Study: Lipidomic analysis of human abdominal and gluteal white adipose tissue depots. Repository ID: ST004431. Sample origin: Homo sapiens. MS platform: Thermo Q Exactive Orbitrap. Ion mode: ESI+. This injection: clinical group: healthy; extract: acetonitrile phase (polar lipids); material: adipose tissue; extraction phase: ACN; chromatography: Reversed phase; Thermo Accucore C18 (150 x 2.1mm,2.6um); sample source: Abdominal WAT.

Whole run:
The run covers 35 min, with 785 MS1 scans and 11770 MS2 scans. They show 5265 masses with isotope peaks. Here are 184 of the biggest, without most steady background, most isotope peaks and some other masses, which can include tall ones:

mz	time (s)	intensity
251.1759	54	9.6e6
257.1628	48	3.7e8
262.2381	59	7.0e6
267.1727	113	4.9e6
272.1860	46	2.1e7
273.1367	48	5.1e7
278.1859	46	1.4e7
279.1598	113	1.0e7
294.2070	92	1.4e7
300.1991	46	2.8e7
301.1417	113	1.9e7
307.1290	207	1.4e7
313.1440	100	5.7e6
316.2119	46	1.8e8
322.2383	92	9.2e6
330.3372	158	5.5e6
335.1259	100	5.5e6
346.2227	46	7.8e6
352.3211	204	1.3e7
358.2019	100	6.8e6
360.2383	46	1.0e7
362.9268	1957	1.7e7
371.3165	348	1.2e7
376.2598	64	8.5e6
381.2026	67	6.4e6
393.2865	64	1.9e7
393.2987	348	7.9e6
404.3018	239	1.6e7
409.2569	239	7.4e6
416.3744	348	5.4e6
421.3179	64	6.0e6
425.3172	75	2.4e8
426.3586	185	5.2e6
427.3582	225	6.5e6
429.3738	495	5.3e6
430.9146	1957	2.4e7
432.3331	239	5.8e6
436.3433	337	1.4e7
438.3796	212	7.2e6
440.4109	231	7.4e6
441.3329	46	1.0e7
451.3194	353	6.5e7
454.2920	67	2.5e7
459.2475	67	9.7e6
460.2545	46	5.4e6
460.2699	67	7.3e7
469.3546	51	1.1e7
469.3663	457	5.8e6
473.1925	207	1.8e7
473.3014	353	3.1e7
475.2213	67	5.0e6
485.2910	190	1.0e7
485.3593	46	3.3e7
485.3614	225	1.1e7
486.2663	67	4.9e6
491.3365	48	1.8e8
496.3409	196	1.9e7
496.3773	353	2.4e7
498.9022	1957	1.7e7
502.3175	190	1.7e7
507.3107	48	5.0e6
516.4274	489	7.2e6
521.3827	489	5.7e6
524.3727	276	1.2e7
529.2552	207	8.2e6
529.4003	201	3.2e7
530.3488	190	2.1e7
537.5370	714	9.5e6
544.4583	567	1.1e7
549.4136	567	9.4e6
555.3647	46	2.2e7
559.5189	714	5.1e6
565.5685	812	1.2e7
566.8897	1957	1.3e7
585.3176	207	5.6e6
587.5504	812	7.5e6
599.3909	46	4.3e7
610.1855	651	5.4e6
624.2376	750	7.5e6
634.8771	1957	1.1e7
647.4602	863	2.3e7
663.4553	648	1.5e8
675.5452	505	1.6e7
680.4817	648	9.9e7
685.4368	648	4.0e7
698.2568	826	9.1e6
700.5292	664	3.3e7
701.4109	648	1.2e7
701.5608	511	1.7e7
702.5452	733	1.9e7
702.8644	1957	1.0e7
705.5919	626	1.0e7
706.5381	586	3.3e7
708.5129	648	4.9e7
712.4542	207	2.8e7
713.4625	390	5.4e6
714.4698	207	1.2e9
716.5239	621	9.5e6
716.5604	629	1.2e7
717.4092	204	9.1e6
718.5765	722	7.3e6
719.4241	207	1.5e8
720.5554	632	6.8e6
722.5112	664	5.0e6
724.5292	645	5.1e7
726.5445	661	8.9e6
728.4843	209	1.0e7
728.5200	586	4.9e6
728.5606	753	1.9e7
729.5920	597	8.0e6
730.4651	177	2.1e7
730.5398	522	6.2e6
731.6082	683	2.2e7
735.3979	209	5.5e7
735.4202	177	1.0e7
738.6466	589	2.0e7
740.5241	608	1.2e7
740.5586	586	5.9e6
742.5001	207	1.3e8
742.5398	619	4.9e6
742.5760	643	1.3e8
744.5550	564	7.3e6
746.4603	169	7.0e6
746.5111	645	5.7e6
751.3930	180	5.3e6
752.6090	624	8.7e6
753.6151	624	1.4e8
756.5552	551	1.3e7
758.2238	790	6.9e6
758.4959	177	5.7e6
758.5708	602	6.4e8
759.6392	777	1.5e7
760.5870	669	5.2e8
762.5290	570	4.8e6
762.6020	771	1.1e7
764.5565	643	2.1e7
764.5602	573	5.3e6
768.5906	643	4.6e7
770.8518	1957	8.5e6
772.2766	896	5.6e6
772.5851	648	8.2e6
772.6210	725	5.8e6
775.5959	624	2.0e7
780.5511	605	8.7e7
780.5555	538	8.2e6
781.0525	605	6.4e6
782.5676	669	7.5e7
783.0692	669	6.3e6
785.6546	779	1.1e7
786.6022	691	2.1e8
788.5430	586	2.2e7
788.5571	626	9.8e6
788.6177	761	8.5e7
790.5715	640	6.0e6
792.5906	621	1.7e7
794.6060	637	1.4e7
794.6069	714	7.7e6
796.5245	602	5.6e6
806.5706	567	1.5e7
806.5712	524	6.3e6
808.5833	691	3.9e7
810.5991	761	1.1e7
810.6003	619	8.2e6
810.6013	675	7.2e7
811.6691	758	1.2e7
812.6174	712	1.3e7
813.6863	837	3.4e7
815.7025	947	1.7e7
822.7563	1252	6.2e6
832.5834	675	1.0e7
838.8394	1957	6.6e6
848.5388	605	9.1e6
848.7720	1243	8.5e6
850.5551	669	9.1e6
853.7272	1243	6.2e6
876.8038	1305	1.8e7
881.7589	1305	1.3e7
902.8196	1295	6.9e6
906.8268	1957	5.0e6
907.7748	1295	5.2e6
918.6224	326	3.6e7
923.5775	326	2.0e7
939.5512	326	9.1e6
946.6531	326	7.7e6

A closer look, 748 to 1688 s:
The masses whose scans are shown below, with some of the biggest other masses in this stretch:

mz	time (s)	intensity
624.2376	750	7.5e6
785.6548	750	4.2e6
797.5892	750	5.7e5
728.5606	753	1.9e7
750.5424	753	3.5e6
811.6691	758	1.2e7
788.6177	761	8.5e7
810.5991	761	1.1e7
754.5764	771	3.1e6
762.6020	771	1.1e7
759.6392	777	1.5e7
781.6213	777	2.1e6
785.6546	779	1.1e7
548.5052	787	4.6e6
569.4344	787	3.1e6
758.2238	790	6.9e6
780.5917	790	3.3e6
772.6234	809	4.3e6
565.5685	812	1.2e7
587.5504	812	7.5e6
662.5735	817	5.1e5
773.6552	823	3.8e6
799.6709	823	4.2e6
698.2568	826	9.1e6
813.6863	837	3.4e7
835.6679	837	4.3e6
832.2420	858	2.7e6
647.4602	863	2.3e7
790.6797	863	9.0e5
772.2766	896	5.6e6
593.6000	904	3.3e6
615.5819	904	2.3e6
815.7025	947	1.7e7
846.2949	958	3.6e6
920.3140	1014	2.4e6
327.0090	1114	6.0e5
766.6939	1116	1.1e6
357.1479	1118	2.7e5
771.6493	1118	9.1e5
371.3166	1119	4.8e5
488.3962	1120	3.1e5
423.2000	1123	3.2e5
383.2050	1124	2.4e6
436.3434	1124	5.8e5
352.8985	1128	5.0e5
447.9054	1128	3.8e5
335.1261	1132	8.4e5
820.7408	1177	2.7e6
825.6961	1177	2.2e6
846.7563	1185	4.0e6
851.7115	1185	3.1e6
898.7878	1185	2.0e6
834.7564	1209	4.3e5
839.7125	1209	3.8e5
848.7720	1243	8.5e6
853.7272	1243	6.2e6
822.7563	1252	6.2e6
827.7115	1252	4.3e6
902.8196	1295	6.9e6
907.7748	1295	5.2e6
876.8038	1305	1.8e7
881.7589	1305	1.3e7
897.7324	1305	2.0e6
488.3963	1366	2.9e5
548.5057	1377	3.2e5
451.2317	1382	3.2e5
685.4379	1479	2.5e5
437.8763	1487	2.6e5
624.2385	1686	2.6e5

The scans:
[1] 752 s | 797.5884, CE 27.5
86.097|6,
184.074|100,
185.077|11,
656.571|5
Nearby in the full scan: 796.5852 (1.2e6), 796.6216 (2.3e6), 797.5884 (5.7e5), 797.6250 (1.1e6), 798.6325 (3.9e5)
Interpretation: Ion formula probably C45H83NO8P+. The spectrum may be mixed.

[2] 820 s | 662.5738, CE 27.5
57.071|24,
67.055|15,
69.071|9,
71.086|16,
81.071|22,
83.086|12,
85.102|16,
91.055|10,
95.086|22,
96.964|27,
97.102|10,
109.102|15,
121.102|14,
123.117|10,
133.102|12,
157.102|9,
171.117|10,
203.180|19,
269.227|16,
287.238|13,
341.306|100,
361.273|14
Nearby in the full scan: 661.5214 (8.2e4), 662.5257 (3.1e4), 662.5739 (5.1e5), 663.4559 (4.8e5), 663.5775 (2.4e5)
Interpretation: Ion formula probably C41H76NO5+.
Fragment ions: 341.306 = C21H41O3+; 287.238 = C20H31O+; 269.227 = C20H29+; 203.180 = C15H23+; 171.117 = C13H15+; 157.102 = C12H13+; 133.102 = C10H13+; 123.117 = C9H15+; 121.102 = C9H13+; 109.102 = C8H13+; 97.102 = C7H13+; 95.086 = C7H11+; 91.055 = C7H7+; 85.102 = C6H13+; 83.086 = C6H11+; 81.071 = C6H9+; 71.086 = C5H11+; 69.071 = C5H9+; 67.055 = C5H7+; 57.071 = C4H9+

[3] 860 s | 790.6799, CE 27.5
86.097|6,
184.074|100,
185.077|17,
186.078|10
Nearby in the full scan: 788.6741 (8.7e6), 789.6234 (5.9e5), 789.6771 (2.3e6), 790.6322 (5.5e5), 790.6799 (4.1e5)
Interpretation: Ion formula probably C44H93N3O6P+. Another ion of the same compound would help confirm this. The spectrum may be mixed.
Fragment ions: 184.074 = C5H15NO4P+; 86.097 = C5H12N+

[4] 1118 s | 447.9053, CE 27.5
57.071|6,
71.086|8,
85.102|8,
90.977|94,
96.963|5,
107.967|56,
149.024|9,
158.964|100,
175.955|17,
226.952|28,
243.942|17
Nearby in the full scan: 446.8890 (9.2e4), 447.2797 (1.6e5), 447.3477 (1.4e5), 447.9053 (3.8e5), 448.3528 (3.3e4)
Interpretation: Likely inorganic or metal-containing ion.

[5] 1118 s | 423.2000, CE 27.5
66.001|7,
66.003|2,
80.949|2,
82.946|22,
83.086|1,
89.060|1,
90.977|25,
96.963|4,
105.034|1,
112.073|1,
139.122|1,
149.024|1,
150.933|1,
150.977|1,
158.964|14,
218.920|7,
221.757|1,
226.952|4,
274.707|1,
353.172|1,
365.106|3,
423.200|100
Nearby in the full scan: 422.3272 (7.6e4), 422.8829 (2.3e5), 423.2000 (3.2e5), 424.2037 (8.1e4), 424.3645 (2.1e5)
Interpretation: Composition C20H32NaO8+; not identified further. Another ion of the same compound would help confirm this.

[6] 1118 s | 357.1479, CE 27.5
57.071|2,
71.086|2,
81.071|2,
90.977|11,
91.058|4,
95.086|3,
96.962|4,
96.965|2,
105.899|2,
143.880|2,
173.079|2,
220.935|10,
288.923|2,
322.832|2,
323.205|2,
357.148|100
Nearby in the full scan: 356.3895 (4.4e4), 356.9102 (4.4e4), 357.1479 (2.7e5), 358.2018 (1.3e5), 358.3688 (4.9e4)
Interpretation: Composition C24H21O3+; not identified further. Possibly formed in the source.

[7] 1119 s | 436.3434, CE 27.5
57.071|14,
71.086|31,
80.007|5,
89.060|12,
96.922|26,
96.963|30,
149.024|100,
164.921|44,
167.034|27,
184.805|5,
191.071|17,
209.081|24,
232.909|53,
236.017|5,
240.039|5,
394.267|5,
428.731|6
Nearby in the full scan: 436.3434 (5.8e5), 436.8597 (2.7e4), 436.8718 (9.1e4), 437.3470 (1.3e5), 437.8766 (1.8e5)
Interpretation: Tentatively Diisononyl phthalate, CC(C)CCCCCCOC(=O)c1ccccc1C(=O)OCCCCCCC(C)C or a related isomer (C26H42O4, [M+NH4]+). Class: Benzene and substituted derivatives.
Structure candidates for C26H42O4 [M+NH4]+, most likely first: Diisononyl phthalate, CC(C)CCCCCCOC(=O)c1ccccc1C(=O)OCCCCCCC(C)C (0.27); 3-O-pentadecyl 1-O-propyl benzene-1,3-dicarboxylate, CCCCCCCCCCCCCCCOC(=O)c1cccc(C(=O)OCCC)c1 (0.03); Dinonyl phthalate, CCCCCCCCCOC(=O)c1ccccc1C(=O)OCCCCCCCCC (0.03); Octyl decyl phthalate, CCCCCCCCCCOC(=O)c1ccccc1C(=O)OCCCCCCCC (0.03); not listed (0.64)
Fragment ions: 209.081 = C11H13O4+; 191.071 = C11H11O3+; 167.034 = C8H7O4+; 149.024 = C8H5O3+; 71.086 = C5H11+; 57.071 = C4H9+

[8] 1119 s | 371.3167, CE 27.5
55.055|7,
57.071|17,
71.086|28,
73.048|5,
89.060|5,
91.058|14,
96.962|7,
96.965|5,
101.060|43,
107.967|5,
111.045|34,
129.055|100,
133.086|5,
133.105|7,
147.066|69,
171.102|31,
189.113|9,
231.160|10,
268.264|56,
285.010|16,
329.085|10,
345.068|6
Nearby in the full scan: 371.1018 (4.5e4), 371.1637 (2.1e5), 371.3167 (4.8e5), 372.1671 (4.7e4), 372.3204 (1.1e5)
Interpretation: [M+H]+ of C22H42O4; best candidate, uncertain: Di(2-ethylhexyl) adipate, CCCCC(CC)COC(=O)CCCCC(=O)OCC(CC)CCCC. Class: Fatty Acyls.
Structure candidates for C22H42O4 [M+H]+, most likely first: Di(2-ethylhexyl) adipate, CCCCC(CC)COC(=O)CCCCC(=O)OCC(CC)CCCC (0.68); Dioctyl adipate, CCCCCCCCOC(=O)CCCCC(=O)OCCCCCCCC (0.08); not listed (0.24)
Fragment ions: 231.160 = C12H23O4+; 189.113 = C9H17O4+; 171.102 = C9H15O3+; 147.066 = C6H11O4+; 129.055 = C6H9O3+; 111.045 = C6H7O2+; 101.060 = C5H9O2+; 71.086 = C5H11+; 57.071 = C4H9+; 55.055 = C4H7+

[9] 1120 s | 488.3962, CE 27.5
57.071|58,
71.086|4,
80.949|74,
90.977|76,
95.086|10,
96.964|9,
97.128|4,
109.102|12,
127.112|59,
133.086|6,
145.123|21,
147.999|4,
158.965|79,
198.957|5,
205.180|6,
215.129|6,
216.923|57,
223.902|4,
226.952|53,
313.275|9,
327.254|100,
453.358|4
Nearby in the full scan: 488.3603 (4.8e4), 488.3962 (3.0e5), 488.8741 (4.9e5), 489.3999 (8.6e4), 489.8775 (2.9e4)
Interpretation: Ion formula probably C27H54NO6+. The spectrum may be mixed.

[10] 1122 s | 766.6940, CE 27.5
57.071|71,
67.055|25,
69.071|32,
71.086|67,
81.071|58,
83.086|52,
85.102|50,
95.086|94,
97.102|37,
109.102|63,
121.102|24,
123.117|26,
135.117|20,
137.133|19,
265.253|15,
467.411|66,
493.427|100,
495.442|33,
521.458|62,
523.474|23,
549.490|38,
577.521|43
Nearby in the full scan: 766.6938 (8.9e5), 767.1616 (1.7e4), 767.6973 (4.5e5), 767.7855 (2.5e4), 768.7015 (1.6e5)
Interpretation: [M+NH4]+ of TG 44:1, C47H88O6 (rule-based lipid annotation). Only the total of carbons and double bonds is known.
Fragment ions: 577.521 = C37H69O4+; 549.490 = C35H65O4+; 523.474 = C33H63O4+; 521.458 = C33H61O4+; 495.442 = C31H59O4+; 493.427 = C31H57O4+; 467.411 = C29H55O4+; 265.253 = C18H33O+; 137.133 = C10H17+; 135.117 = C10H15+; 123.117 = C9H15+; 121.102 = C9H13+; 109.102 = C8H13+; 97.102 = C7H13+; 95.086 = C7H11+; 85.102 = C6H13+; 83.086 = C6H11+; 81.071 = C6H9+; 71.086 = C5H11+; 69.071 = C5H9+; 67.055 = C5H7+; 57.071 = C4H9+

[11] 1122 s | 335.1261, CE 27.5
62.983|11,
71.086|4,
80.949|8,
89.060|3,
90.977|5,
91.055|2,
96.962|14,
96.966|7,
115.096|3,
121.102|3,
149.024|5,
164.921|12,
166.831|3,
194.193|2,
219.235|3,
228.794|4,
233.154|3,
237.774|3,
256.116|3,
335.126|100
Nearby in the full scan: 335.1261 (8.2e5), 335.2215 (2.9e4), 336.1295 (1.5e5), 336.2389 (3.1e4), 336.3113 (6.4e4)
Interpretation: Composition C19H20NaO4+; not identified further. Another ion of the same compound would help confirm this.

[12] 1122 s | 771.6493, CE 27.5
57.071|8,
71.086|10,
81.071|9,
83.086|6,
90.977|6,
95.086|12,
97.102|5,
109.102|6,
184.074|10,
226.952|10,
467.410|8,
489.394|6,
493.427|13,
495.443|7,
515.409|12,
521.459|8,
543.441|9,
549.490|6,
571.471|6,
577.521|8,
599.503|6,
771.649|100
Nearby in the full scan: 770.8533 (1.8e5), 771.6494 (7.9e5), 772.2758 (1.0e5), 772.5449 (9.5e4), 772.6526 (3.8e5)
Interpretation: Comes out with scan 10, and the two masses fit one molecule, C47H88O6, as [M+NH4]+ there and [M+Na]+ here. From this scan alone: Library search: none. Formula: undetermined. Fragments with one fitting formula: 109.102 C8H13+, 97.102 C7H13+, 95.086 C7H11+, 83.086 C6H11+, 81.071 C6H9+.

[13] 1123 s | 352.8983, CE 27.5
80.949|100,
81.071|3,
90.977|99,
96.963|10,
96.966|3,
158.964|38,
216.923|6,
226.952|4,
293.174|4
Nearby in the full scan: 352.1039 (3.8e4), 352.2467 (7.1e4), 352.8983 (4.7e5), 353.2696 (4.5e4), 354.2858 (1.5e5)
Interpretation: Likely inorganic or metal-containing ion.

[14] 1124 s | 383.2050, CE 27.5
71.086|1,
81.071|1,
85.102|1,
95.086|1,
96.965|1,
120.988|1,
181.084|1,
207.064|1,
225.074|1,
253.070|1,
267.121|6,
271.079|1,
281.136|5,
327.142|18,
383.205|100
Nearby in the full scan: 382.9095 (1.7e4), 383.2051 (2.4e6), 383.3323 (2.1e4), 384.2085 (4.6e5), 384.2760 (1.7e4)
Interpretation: Likely Tributyl citrate, CCCCOC(=O)CC(O)(CC(=O)OCCCC)C(=O)OCCCC (C18H32O7, [M+Na]+). Class: Carboxylic acids and derivatives.
Structure candidates for C18H32O7 [M+Na]+, most likely first: Tributyl citrate, CCCCOC(=O)CC(O)(CC(=O)OCCCC)C(=O)OCCCC (0.89); tris(2-methylpropyl) 2-hydroxypropane-1,2,3-tricarboxylate, CC(C)COC(=O)CC(O)(CC(=O)OCC(C)C)C(=O)OCC(C)C (0.06); not listed (0.05)
Fragment ions: 383.205 = precursor; 327.142 = C14H24NaO7+ (loss of C4H8); 281.136 = C13H22NaO5+; 267.121 = C12H20NaO5+; 253.070 = C10H14NaO6+; 225.074 = C9H14NaO5+; 207.064 = C9H12NaO4+; 95.086 = C7H11+

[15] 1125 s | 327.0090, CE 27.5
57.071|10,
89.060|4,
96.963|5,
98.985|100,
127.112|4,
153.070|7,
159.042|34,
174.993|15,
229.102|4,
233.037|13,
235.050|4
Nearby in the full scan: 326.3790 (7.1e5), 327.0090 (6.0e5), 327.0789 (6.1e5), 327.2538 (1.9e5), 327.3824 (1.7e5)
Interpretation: Ion formula probably C9H19Cl3O4P+. The spectrum may be mixed.

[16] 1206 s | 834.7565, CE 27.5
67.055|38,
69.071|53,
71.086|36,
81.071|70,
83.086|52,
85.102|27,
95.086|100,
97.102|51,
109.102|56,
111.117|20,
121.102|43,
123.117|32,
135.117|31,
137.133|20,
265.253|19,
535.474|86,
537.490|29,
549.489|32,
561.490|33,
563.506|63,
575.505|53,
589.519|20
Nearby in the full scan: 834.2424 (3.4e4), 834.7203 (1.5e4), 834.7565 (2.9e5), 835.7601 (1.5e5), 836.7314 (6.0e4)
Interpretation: Lipid: TG 49:2 (C52H96O6, [M+NH4]+). Only the total of carbons and double bonds is known.
Fragment ions: 575.505 = C37H67O4+; 563.506 = C36H67O4+; 561.490 = C36H65O4+; 549.489 = C35H65O4+; 537.490 = C34H65O4+; 535.474 = C34H63O4+; 265.253 = C18H33O+; 137.133 = C10H17+; 135.117 = C10H15+; 123.117 = C9H15+; 121.102 = C9H13+; 111.117 = C8H15+; 109.102 = C8H13+; 97.102 = C7H13+; 95.086 = C7H11+; 85.102 = C6H13+; 83.086 = C6H11+; 81.071 = C6H9+; 71.086 = C5H11+; 69.071 = C5H9+; 67.055 = C5H7+

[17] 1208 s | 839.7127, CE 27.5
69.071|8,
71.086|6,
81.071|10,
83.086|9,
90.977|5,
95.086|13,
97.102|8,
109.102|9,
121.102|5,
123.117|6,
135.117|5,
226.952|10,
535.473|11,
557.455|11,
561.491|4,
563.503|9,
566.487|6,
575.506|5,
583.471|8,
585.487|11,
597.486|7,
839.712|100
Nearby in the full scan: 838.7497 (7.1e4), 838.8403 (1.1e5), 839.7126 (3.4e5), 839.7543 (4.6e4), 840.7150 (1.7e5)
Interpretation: Comes out with scan 16, and the two masses fit one molecule, C52H96O6, as [M+NH4]+ there and [M+Na]+ here. That would make the ion C52H96NaO6+.
Fragment ions: 839.712 = precursor; 597.486 = C37H66NaO4+; 585.487 = C36H66NaO4+; 583.471 = C36H64NaO4+; 575.506 = C37H67O4+; 563.503 = C34H68NaO4+; 561.491 = C36H65O4+; 557.455 = C34H62NaO4+; 135.117 = C10H15+; 123.117 = C9H15+; 121.102 = C9H13+; 109.102 = C8H13+; 97.102 = C7H13+; 95.086 = C7H11+; 83.086 = C6H11+; 81.071 = C6H9+; 71.086 = C5H11+; 69.071 = C5H9+

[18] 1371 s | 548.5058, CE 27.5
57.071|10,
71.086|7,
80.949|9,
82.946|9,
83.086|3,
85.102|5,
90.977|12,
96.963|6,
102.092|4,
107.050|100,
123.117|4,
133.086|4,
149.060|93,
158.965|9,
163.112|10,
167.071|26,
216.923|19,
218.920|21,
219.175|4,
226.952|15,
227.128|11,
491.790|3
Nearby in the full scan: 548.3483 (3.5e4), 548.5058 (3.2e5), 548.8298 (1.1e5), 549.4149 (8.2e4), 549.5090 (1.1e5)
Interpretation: [M+NH4]+ of C35H62O3; probably Irganox 1076, CCCCCCCCCCCCCCCCCCOC(=O)CCc1cc(C(C)(C)C)c(O)c(C(C)(C)C)c1 or a near isomer.
Fragment ions: 219.175 = C15H23O+; 167.071 = C9H11O3+; 163.112 = C11H15O+; 149.060 = C9H9O2+; 123.117 = C9H15+; 107.050 = C7H7O+; 85.102 = C6H13+; 71.086 = C5H11+; 57.071 = C4H9+

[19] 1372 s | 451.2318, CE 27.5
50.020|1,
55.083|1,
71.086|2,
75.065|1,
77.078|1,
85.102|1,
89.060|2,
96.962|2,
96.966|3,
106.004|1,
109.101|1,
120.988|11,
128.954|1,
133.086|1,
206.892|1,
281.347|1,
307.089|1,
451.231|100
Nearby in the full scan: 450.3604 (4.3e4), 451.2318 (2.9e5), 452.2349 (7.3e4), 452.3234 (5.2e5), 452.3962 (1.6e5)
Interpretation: Composition C22H36NaO8+; not identified further. Another ion of the same compound would help confirm this.

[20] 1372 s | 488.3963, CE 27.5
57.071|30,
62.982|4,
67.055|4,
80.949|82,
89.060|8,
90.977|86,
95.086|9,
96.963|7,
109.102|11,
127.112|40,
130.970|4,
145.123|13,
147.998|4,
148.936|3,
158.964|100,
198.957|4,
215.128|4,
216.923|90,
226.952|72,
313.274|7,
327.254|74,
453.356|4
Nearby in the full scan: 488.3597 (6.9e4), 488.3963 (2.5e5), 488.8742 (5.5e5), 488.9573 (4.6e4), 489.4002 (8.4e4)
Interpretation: Composition C27H54NO6+; not identified further. Some main peaks are unassigned, so the spectrum may be mixed. The spectrum may be mixed.

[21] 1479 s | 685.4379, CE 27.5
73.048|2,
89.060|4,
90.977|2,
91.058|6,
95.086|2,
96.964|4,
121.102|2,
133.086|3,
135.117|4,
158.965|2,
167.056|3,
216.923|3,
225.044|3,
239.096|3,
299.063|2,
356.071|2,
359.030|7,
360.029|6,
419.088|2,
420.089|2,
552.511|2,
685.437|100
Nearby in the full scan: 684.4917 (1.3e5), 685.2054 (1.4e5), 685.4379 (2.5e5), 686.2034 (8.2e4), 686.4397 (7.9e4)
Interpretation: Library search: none. Formula: undetermined. Fragments with one fitting formula: 135.117 C10H15+, 133.086 C6H13O3+, 121.102 C9H13+, 95.086 C7H11+, 89.060 C4H9O2+. Commonly read as 133.086 (polyethylene glycol unit), 89.060 (polyethylene glycol unit), though other structures fit.

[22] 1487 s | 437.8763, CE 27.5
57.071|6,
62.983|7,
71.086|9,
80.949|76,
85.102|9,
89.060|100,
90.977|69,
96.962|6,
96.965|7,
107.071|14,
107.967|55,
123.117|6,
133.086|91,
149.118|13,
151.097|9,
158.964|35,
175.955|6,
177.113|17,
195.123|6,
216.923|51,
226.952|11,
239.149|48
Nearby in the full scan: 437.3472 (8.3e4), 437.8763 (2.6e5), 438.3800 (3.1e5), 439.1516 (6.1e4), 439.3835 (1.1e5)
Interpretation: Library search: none. Formula: undetermined. Fragments with one fitting formula: 151.097 C6H15O4+, 149.118 C7H17O3+, 133.086 C6H13O3+, 123.117 C9H15+, 107.071 C4H11O3+, 89.060 C4H9O2+, 85.102 C6H13+. Commonly read as 133.086 (polyethylene glycol unit), 89.060 (polyethylene glycol unit), though other structures fit.

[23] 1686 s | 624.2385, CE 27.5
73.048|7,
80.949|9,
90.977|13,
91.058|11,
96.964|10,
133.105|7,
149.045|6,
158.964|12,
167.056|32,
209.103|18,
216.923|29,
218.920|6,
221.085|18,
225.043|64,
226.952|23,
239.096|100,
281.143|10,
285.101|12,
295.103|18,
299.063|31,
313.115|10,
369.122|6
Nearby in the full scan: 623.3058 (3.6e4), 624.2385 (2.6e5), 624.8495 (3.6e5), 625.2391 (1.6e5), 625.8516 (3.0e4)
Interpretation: Likely siloxane background ion.

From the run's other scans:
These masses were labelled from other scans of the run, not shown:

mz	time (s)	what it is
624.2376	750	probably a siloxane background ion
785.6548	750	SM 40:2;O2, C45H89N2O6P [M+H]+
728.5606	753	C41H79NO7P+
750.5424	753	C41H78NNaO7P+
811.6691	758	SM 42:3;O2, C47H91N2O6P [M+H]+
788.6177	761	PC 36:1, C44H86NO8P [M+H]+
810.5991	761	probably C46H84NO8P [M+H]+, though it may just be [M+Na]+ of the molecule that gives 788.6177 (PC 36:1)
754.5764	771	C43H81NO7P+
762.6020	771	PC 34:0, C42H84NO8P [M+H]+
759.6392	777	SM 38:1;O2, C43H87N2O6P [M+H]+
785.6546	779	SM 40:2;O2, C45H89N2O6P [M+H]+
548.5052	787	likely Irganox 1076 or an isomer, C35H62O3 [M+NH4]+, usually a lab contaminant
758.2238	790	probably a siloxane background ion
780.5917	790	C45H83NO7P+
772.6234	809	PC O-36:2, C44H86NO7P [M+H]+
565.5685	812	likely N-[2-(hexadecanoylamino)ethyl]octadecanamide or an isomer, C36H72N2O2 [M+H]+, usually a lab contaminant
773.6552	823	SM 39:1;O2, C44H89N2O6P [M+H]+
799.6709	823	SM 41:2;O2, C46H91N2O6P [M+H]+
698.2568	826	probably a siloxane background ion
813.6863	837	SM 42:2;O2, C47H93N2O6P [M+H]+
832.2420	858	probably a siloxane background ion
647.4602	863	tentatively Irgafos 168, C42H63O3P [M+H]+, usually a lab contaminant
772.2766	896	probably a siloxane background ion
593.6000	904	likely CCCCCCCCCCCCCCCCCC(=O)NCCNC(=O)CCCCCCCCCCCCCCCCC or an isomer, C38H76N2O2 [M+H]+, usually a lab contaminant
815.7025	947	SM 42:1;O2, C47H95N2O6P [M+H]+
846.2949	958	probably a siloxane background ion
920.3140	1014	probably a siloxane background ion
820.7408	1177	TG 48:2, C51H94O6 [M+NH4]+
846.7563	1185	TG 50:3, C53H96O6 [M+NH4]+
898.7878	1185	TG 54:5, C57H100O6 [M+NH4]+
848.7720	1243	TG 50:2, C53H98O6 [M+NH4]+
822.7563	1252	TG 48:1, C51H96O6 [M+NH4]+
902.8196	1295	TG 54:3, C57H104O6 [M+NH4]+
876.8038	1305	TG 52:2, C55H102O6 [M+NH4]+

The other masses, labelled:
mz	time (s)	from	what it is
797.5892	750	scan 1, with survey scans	probably an isotope peak of 796.5859
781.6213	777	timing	probably [M+Na]+ of the molecule that gives 759.6392 (SM 38:1;O2)
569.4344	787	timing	probably [M+K]+ of the molecule that gives 548.5052 (likely Irganox 1076 or an isomer), usually a lab contaminant
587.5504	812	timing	probably [M+Na]+ of the molecule that gives 565.5685 (likely N-[2-(hexadecanoylamino)ethyl]octadecanamide or an isomer), usually a lab contaminant
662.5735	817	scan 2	tentatively C41H76NO5+
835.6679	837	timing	probably [M+Na]+ of the molecule that gives 813.6863 (SM 42:2;O2)
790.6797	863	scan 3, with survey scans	probably an isotope peak of 787.6707, and not the ion that its scan alone suggests
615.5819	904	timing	probably [M+Na]+ of the molecule that gives 593.6000 (C38H76N2O2), usually a lab contaminant
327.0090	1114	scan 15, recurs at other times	tentatively C9H19Cl3O4P+ (the spectrum may be mixed) (perhaps background, or a peak's tail)
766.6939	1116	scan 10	TG 44:1, C47H88O6 [M+NH4]+
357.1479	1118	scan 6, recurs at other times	probably C24H21O3+ (perhaps background, or a peak's tail)
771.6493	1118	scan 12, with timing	probably [M+Na]+ of the molecule that gives 766.6939 (TG 44:1)
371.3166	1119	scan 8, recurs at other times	tentatively Di(2-ethylhexyl) adipate, C22H42O4 [M+H]+, usually a lab contaminant (perhaps background, or a peak's tail)
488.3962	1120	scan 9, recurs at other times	tentatively C27H54NO6+ (the spectrum may be mixed) (perhaps background, or a peak's tail)
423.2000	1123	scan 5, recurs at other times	probably C20H32NaO8+ (perhaps background, or a peak's tail)
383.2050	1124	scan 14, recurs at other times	likely Tributyl citrate, C18H32O7 [M+Na]+, usually a lab contaminant (perhaps background, or a peak's tail)
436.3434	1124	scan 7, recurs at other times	tentatively Diisononyl phthalate or an isomer, C26H42O4 [M+NH4]+, usually a lab contaminant (perhaps background, or a peak's tail)
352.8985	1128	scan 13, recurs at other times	probably an inorganic or metal-containing ion (perhaps background, or a peak's tail)
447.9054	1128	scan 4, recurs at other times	probably an inorganic or metal-containing ion (perhaps background, or a peak's tail)
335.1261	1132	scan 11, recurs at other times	probably C19H20NaO4+ (perhaps background, or a peak's tail)
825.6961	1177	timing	probably [M+Na]+ of the molecule that gives 820.7408 (TG 48:2)
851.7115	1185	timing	probably [M+Na]+ of the molecule that gives 846.7563 (TG 50:3)
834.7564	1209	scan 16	TG 49:2, C52H96O6 [M+NH4]+
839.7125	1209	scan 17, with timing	probably [M+Na]+ of the molecule that gives 834.7564 (TG 49:2)
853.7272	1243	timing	probably [M+Na]+ of the molecule that gives 848.7720 (TG 50:2)
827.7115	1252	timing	probably [M+Na]+ of the molecule that gives 822.7563 (TG 48:1)
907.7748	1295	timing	probably [M+Na]+ of the molecule that gives 902.8196 (TG 54:3)
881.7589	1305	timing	probably [M+Na]+ of the molecule that gives 876.8038 (TG 52:2)
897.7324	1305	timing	probably [M+K]+ of the molecule that gives 876.8038 (TG 52:2)
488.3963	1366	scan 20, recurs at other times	probably C27H54NO6+ (the spectrum may be mixed) (perhaps background, or a peak's tail)
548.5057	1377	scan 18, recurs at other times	likely Irganox 1076 or an isomer, C35H62O3 [M+NH4]+, usually a lab contaminant (perhaps background, or a peak's tail)
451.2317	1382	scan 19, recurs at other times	probably C22H36NaO8+ (perhaps background, or a peak's tail)
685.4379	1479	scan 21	unassigned
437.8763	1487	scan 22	unassigned
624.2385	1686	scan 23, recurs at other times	probably a siloxane background ion (perhaps background, or a peak's tail)

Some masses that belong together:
- At 777 s, 2 masses probably come from one molecule, SM 38:1;O2 (C43H87N2O6P): 759.6392 [M+H]+ and 781.6213 [M+Na]+.
- At 787 s, 2 masses probably come from one molecule, likely Irganox 1076 or an isomer (C35H62O3), usually a lab contaminant: 548.5052 [M+NH4]+ and 569.4344 [M+K]+.
- At 812 s, 2 masses probably come from one molecule, likely N-[2-(hexadecanoylamino)ethyl]octadecanamide or an isomer (C36H72N2O2), usually a lab contaminant: 565.5685 [M+H]+ and 587.5504 [M+Na]+.
- At 837 s, 2 masses probably come from one molecule, SM 42:2;O2 (C47H93N2O6P): 813.6863 [M+H]+ and 835.6679 [M+Na]+.
- At 904 s, 2 masses probably come from one molecule, likely CCCCCCCCCCCCCCCCCC(=O)NCCNC(=O)CCCCCCCCCCCCCCCCC or an isomer (C38H76N2O2), usually a lab contaminant: 593.6000 [M+H]+ and 615.5819 [M+Na]+.
- At 1116 s, 2 masses probably come from one molecule, TG 44:1 (C47H88O6): 766.6939 [M+NH4]+ and 771.6493 [M+Na]+.
- At 1177 s, 2 masses probably come from one molecule, TG 48:2 (C51H94O6): 820.7408 [M+NH4]+ and 825.6961 [M+Na]+.
- At 1185 s, 2 masses probably come from one molecule, TG 50:3 (C53H96O6): 846.7563 [M+NH4]+ and 851.7115 [M+Na]+.
- At 1209 s, 2 masses probably come from one molecule, TG 49:2 (C52H96O6): 834.7564 [M+NH4]+ and 839.7125 [M+Na]+.
- At 1243 s, 2 masses probably come from one molecule, TG 50:2 (C53H98O6): 848.7720 [M+NH4]+ and 853.7272 [M+Na]+.
- At 1252 s, 2 masses probably come from one molecule, TG 48:1 (C51H96O6): 822.7563 [M+NH4]+ and 827.7115 [M+Na]+.
- At 1295 s, 2 masses probably come from one molecule, TG 54:3 (C57H104O6): 902.8196 [M+NH4]+ and 907.7748 [M+Na]+.
- At 1305 s, 3 masses probably come from one molecule, TG 52:2 (C55H102O6): 876.8038 [M+NH4]+, 881.7589 [M+Na]+ and 897.7324 [M+K]+.